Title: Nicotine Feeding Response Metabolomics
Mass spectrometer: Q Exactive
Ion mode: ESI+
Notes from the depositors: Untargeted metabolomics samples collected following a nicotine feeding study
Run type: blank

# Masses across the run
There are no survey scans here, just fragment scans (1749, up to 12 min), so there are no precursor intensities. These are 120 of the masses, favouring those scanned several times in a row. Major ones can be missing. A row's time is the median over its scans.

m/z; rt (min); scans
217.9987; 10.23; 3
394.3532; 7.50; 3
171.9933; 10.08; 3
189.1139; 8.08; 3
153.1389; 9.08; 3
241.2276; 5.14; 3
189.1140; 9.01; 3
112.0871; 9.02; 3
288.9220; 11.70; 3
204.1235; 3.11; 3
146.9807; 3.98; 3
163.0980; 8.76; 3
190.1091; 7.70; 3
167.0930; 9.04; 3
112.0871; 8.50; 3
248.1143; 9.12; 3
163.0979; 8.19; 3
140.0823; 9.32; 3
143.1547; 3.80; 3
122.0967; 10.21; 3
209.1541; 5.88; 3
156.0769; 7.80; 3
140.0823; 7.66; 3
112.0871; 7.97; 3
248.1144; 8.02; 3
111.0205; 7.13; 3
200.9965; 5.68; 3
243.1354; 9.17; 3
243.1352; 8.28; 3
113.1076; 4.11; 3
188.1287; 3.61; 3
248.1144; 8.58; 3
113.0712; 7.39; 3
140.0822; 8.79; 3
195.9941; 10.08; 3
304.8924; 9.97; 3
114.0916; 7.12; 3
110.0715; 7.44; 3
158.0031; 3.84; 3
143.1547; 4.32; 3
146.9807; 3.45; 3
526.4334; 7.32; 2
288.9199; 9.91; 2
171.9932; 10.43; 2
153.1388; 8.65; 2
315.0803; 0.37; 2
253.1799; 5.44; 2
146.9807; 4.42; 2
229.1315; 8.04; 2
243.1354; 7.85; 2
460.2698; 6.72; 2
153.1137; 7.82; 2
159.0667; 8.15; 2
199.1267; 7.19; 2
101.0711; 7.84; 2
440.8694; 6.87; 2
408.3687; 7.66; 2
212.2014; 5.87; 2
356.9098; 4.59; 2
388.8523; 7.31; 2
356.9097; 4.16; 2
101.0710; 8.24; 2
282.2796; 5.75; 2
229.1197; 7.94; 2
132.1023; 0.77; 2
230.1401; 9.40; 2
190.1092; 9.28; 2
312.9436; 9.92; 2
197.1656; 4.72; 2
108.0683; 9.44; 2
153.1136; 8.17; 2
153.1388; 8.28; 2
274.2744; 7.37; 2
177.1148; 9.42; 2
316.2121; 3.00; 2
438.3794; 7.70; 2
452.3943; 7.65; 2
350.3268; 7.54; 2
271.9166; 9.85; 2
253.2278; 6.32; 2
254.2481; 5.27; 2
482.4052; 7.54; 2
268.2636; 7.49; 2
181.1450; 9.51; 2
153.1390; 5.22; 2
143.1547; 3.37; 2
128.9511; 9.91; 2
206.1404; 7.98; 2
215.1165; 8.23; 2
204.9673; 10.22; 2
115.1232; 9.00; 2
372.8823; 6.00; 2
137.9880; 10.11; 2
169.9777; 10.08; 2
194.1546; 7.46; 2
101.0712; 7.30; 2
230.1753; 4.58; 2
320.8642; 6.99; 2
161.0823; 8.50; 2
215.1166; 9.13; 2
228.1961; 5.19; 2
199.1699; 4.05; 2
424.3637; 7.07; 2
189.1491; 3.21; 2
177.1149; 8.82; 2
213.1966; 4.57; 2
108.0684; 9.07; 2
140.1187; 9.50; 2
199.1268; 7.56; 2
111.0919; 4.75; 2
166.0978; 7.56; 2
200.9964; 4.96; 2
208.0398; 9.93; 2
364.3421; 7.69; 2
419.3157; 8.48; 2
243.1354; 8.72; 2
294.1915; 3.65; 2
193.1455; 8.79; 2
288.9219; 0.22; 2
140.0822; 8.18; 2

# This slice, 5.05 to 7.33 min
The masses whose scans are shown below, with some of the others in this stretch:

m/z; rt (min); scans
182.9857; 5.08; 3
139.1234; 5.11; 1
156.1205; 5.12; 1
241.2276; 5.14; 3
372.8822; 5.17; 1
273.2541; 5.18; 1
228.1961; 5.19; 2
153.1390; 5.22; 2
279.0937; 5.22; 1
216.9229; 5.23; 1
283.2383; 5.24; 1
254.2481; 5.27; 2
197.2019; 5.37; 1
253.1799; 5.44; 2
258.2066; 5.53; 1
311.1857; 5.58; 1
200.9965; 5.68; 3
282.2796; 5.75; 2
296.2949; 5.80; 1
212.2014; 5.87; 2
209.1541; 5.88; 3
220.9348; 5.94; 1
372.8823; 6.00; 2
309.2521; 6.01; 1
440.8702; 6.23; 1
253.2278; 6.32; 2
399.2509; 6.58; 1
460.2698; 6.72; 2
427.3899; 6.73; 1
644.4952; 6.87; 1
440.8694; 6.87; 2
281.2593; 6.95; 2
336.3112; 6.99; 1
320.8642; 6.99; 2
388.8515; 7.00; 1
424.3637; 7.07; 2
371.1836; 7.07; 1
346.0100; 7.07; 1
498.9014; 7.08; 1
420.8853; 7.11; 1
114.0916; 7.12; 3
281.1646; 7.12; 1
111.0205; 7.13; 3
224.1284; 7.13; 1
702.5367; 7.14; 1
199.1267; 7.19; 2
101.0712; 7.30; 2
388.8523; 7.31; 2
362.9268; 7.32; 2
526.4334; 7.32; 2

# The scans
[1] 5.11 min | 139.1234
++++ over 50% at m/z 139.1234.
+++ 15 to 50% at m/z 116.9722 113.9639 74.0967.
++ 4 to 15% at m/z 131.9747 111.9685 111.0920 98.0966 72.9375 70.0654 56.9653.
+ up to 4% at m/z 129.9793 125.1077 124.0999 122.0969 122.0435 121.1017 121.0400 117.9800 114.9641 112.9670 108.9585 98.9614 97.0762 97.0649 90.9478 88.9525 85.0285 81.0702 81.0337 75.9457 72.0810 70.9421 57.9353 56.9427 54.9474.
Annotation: Best ion formula, uncertain: C8H15N2+. This spectrum alone may not be enough to confirm it.

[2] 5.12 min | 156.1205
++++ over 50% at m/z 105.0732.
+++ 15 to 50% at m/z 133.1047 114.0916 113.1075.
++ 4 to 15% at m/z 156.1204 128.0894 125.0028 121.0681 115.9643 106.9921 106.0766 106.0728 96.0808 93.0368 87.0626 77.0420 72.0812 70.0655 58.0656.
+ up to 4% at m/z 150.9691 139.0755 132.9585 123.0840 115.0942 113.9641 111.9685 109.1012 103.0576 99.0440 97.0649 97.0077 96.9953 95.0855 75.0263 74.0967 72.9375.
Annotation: Losses from the precursor: C2H4 to 128.0894. Formula: undetermined. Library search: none.

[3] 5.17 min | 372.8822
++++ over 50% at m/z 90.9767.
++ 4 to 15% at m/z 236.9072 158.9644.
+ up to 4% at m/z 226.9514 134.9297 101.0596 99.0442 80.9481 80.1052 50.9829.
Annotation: Likely inorganic or metal-containing ion. (p = 0.80)

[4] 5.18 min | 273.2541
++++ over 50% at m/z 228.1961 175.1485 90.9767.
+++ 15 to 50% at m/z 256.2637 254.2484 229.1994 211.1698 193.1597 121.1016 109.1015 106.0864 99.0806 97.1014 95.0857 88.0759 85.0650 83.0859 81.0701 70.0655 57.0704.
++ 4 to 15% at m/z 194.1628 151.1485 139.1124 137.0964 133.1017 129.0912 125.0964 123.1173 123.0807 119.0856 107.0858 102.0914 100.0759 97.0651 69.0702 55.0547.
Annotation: Losses from the precursor: C2H7N to 228.1961. By mass alone: 151.1485 C11H19+, 129.0912 C7H13O2+, 123.1173 C9H15+, 109.1015 C8H13+, 106.0864 C4H12NO2+, 102.0914 C5H12NO+, 100.0759 C5H10NO+, 99.0806 C6H11O+, 97.1014 C7H13+, 95.0857 C7H11+, 88.0759 C4H10NO+, 85.0650 C5H9O+, 83.0859 C6H11+, 81.0701 C6H9+, 70.0655 C4H8N+, 69.0702 C5H9+, 57.0704 C4H9+, 55.0547 C4H7+. Formula: undetermined. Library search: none.

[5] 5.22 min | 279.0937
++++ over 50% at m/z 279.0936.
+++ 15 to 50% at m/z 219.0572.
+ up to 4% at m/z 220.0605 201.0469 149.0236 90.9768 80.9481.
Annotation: Best ion formula, uncertain: C18H16OP+.

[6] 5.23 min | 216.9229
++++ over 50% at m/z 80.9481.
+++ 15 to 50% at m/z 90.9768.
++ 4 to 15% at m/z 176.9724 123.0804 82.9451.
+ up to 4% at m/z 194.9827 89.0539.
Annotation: Likely salt cluster ion: C2O2ClF3Na3+. (p = 0.97)

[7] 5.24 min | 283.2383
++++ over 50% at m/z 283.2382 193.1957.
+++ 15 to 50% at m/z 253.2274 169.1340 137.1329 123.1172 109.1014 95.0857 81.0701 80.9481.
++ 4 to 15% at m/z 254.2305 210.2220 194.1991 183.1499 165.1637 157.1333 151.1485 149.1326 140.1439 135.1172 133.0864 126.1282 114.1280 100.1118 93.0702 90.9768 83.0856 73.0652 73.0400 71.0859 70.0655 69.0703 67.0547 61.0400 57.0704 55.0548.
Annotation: Likely formula C16H30N2O2 ([M+H]+, ion C16H31N2O2+). (p = 0.85).
Assigned peaks:
- m/z 55.0548 C4H7+
- m/z 57.0704 C4H9+
- m/z 67.0547 C5H7+
- m/z 69.0703 C5H9+
- m/z 70.0655 C4H8N+
- m/z 71.0859 C5H11+
- m/z 73.0400 C2H5N2O+
- m/z 73.0652 C4H9O+
- m/z 81.0701 C6H9+
- m/z 83.0856 C6H11+
- m/z 93.0702 C7H9+ (C9H22N2O2 lost)
- m/z 95.0857 C7H11+ (C9H20N2O2 lost)
- m/z 100.1118 C6H14N+ (C10H17NO2 lost)
- m/z 109.1014 C8H13+ (C8H18N2O2 lost)
- m/z 114.1280 C7H16N+ (C9H15NO2 lost)
- m/z 123.1172 C9H15+ (C7H16N2O2 lost)
- m/z 126.1282 C8H16N+ (C8H15NO2 lost)
- m/z 135.1172 C10H15+ (C6H16N2O2 lost)
- m/z 137.1329 C10H17+ (C6H14N2O2 lost)
- m/z 140.1439 C9H18N+ (C7H13NO2 lost)
- m/z 149.1326 C11H17+ (C5H14N2O2 lost)
- m/z 151.1485 C11H19+ (C5H12N2O2 lost)
- m/z 157.1333 C8H17N2O+ (C8H14O lost)
- m/z 165.1637 C12H21+ (C4H10N2O2 lost)
- m/z 169.1340 C9H17N2O+ (C7H14O lost)
- m/z 183.1499 C10H19N2O+ (C6H12O lost)
- m/z 193.1957 C14H25+ (C2H6N2O2 lost)
- m/z 210.2220 C14H28N+ (C2H3NO2 lost)
- m/z 253.2274 C15H29N2O+ (CH2O lost)
- m/z 283.2382 precursor

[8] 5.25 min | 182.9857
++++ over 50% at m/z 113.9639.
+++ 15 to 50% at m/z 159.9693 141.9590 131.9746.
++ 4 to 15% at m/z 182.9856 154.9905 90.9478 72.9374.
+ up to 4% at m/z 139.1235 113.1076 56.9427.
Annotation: Likely inorganic or metal-containing ion. (p = 0.80)

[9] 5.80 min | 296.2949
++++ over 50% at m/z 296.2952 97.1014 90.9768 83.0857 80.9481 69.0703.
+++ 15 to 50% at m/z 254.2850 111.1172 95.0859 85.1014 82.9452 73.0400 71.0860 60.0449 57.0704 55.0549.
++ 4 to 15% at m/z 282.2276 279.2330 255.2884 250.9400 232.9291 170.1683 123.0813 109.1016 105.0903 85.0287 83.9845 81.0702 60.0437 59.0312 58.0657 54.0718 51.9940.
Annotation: Composition C19H38NO+; not identified further. (p = 1.00).
Assigned peaks:
- m/z 55.0549 C4H7+
- m/z 57.0704 C4H9+
- m/z 58.0657 C3H8N+
- m/z 60.0437 C2H6NO+
- m/z 60.0449 C2H6NO+
- m/z 69.0703 C5H9+
- m/z 71.0860 C5H11+
- m/z 81.0702 C6H9+
- m/z 83.0857 C6H11+
- m/z 85.1014 C6H13+
- m/z 95.0859 C7H11+
- m/z 97.1014 C7H13+ (C12H25NO lost)
- m/z 109.1016 C8H13+ (C11H25NO lost)
- m/z 111.1172 C8H15+ (C11H23NO lost)
- m/z 123.0813 C8H11O+
- m/z 254.2850 C17H36N+ (C2H2O lost)
- m/z 296.2952 precursor

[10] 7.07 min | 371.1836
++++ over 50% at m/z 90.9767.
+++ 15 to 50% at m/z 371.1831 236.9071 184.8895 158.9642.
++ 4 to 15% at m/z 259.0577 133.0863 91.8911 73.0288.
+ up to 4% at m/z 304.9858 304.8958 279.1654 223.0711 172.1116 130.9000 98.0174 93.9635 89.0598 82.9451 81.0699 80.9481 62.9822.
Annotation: Composition C20H28NaO5+; not identified further. Another ion of the same compound would help confirm this. Much of the strong signal is not assigned to this ion.

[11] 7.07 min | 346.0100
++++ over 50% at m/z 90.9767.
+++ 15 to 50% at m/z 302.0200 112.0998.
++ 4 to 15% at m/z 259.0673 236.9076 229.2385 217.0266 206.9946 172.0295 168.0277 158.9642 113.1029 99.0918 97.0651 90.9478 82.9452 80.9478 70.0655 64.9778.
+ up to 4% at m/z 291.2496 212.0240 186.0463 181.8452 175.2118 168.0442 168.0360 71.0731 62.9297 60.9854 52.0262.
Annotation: Likely iron adduct ion: FeC10H14N2O8+. A better scan would help confirm this. (p = 0.70)

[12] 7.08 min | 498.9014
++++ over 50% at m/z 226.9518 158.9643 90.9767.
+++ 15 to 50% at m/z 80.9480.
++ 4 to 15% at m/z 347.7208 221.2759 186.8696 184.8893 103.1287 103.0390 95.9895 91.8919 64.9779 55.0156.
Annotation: Likely salt cluster ion. (p = 0.96)

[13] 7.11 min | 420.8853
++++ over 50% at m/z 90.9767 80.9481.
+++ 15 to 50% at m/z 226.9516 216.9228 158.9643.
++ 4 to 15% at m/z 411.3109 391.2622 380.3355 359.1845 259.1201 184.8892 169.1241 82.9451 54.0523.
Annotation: Likely inorganic or metal-containing ion. (p = 0.80)

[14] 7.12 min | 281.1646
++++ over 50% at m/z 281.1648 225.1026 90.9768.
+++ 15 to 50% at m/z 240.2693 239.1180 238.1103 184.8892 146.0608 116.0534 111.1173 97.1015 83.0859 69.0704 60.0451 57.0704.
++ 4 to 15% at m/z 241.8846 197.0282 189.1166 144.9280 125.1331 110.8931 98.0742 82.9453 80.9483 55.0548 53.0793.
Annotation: Losses from the precursor: C3H6 to 239.1180, C4H8 to 225.1026. By mass alone: 125.1331 C9H17+, 111.1173 C8H15+, 97.1015 C7H13+, 83.0859 C6H11+, 69.0704 C5H9+, 60.0451 C2H6NO+, 57.0704 C4H9+, 55.0548 C4H7+. Formula: undetermined. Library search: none.

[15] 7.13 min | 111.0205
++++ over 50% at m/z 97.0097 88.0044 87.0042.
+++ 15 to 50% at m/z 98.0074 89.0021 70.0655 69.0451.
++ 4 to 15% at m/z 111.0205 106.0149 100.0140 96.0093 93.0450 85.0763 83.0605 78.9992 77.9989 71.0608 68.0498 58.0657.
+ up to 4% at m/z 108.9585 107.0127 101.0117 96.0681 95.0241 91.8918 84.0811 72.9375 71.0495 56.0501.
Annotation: Formula: undetermined. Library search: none.

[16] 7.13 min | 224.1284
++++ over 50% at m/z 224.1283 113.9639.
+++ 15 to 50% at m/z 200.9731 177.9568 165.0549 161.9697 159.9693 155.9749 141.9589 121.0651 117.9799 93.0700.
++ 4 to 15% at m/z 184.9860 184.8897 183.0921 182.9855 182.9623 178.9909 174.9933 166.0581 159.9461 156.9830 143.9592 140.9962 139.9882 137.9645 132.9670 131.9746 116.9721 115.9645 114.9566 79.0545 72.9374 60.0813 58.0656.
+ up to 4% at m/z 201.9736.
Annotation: Best ion formula, uncertain: C12H18NO3+. A better scan would help confirm this. Much of the strong signal is not assigned to this ion.

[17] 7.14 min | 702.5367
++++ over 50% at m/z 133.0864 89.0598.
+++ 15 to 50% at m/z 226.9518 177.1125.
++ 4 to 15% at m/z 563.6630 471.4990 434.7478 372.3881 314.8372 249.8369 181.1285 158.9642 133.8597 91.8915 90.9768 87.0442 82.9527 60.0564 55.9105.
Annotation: Best ion formula, uncertain: C35H76NO12+. This spectrum alone may not be enough to confirm it. (p = 0.62).
Assigned peaks:
- m/z 87.0442 C4H7O2+
- m/z 89.0598 C4H9O2+
- m/z 133.0864 C6H13O3+
- m/z 177.1125 C8H17O4+
Ranked candidates for C35H72O12 [M+NH4]+:
- CCCCCCCCCCCCCOCCOCCOCCOCCOCCOCCOCCOCCOCCOCCOCCO 0.21
- CC(C)CCCCCCCCCCOCCOCCOCCOCCOCCOCCOCCOCCOCCOCCOCCO 0.04
- none of these 0.75

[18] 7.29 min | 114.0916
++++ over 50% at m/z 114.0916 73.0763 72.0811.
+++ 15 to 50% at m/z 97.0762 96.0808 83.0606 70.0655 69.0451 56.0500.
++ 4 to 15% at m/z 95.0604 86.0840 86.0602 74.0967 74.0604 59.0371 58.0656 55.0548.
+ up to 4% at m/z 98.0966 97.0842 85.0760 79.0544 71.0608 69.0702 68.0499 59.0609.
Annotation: Likely formula C6H11NO ([M+H]+, ion C6H12NO+). (p = 0.76).
Assigned peaks:
- m/z 55.0548 C4H7+ (C2H5NO lost)
- m/z 56.0500 C3H6N+ (C3H6O lost)
- m/z 58.0656 C3H8N+ (C3H4O lost)
- m/z 70.0655 C4H8N+ (C2H4O lost)
- m/z 72.0811 C4H10N+ (C2H2O lost)
- m/z 74.0604 C3H8NO+ (C3H4 lost)
- m/z 86.0602 C4H8NO+ (C2H4 lost)
- m/z 96.0808 C6H10N+ (H2O lost)
- m/z 114.0916 precursor

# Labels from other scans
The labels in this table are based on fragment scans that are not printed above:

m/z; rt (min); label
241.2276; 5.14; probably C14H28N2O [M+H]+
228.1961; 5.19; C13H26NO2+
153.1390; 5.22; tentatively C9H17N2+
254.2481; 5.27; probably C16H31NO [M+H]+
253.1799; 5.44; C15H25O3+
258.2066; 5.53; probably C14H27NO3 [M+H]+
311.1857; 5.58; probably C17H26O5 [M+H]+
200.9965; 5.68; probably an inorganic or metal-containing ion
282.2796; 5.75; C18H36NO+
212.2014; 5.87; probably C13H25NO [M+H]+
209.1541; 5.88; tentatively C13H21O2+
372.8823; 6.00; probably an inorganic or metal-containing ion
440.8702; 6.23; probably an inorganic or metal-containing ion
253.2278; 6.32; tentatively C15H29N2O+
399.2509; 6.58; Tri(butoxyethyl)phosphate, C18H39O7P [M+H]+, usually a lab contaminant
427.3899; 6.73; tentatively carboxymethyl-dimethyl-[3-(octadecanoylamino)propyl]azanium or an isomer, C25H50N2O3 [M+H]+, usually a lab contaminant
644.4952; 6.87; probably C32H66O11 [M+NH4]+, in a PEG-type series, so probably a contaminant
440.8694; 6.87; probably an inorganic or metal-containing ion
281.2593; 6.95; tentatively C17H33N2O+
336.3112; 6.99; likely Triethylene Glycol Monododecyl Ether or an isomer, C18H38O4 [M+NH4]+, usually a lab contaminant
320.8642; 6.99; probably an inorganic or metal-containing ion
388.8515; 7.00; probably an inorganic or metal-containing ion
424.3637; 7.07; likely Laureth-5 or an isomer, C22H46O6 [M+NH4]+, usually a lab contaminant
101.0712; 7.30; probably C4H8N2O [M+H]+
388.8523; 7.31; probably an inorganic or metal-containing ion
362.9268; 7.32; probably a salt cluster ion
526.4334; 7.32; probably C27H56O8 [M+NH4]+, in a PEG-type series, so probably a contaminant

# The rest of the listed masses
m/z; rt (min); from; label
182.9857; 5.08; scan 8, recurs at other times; probably an inorganic or metal-containing ion (perhaps background, or a peak's tail)
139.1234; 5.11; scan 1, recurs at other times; tentatively C8H15N2+ (perhaps background, or a peak's tail)
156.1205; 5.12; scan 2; unknown
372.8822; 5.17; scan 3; probably an inorganic or metal-containing ion
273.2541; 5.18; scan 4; unknown
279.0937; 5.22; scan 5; tentatively C18H16OP+
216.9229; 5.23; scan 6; probably a salt cluster ion
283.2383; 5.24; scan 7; probably C16H30N2O2 [M+H]+
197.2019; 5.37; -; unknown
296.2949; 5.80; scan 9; C19H38NO+
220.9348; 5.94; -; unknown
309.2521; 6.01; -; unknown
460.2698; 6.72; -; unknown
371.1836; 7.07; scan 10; probably C20H28NaO5+ (the spectrum may be mixed)
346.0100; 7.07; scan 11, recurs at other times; probably an iron adduct ion (perhaps background, or a peak's tail)
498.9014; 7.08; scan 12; probably a salt cluster ion
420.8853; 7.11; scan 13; probably an inorganic or metal-containing ion
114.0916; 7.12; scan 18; probably C6H11NO [M+H]+
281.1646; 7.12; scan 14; unknown
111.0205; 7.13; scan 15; unknown
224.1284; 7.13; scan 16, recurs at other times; tentatively C12H18NO3+ (the spectrum may be mixed) (perhaps background, or a peak's tail)
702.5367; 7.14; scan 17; tentatively C35H76NO12+
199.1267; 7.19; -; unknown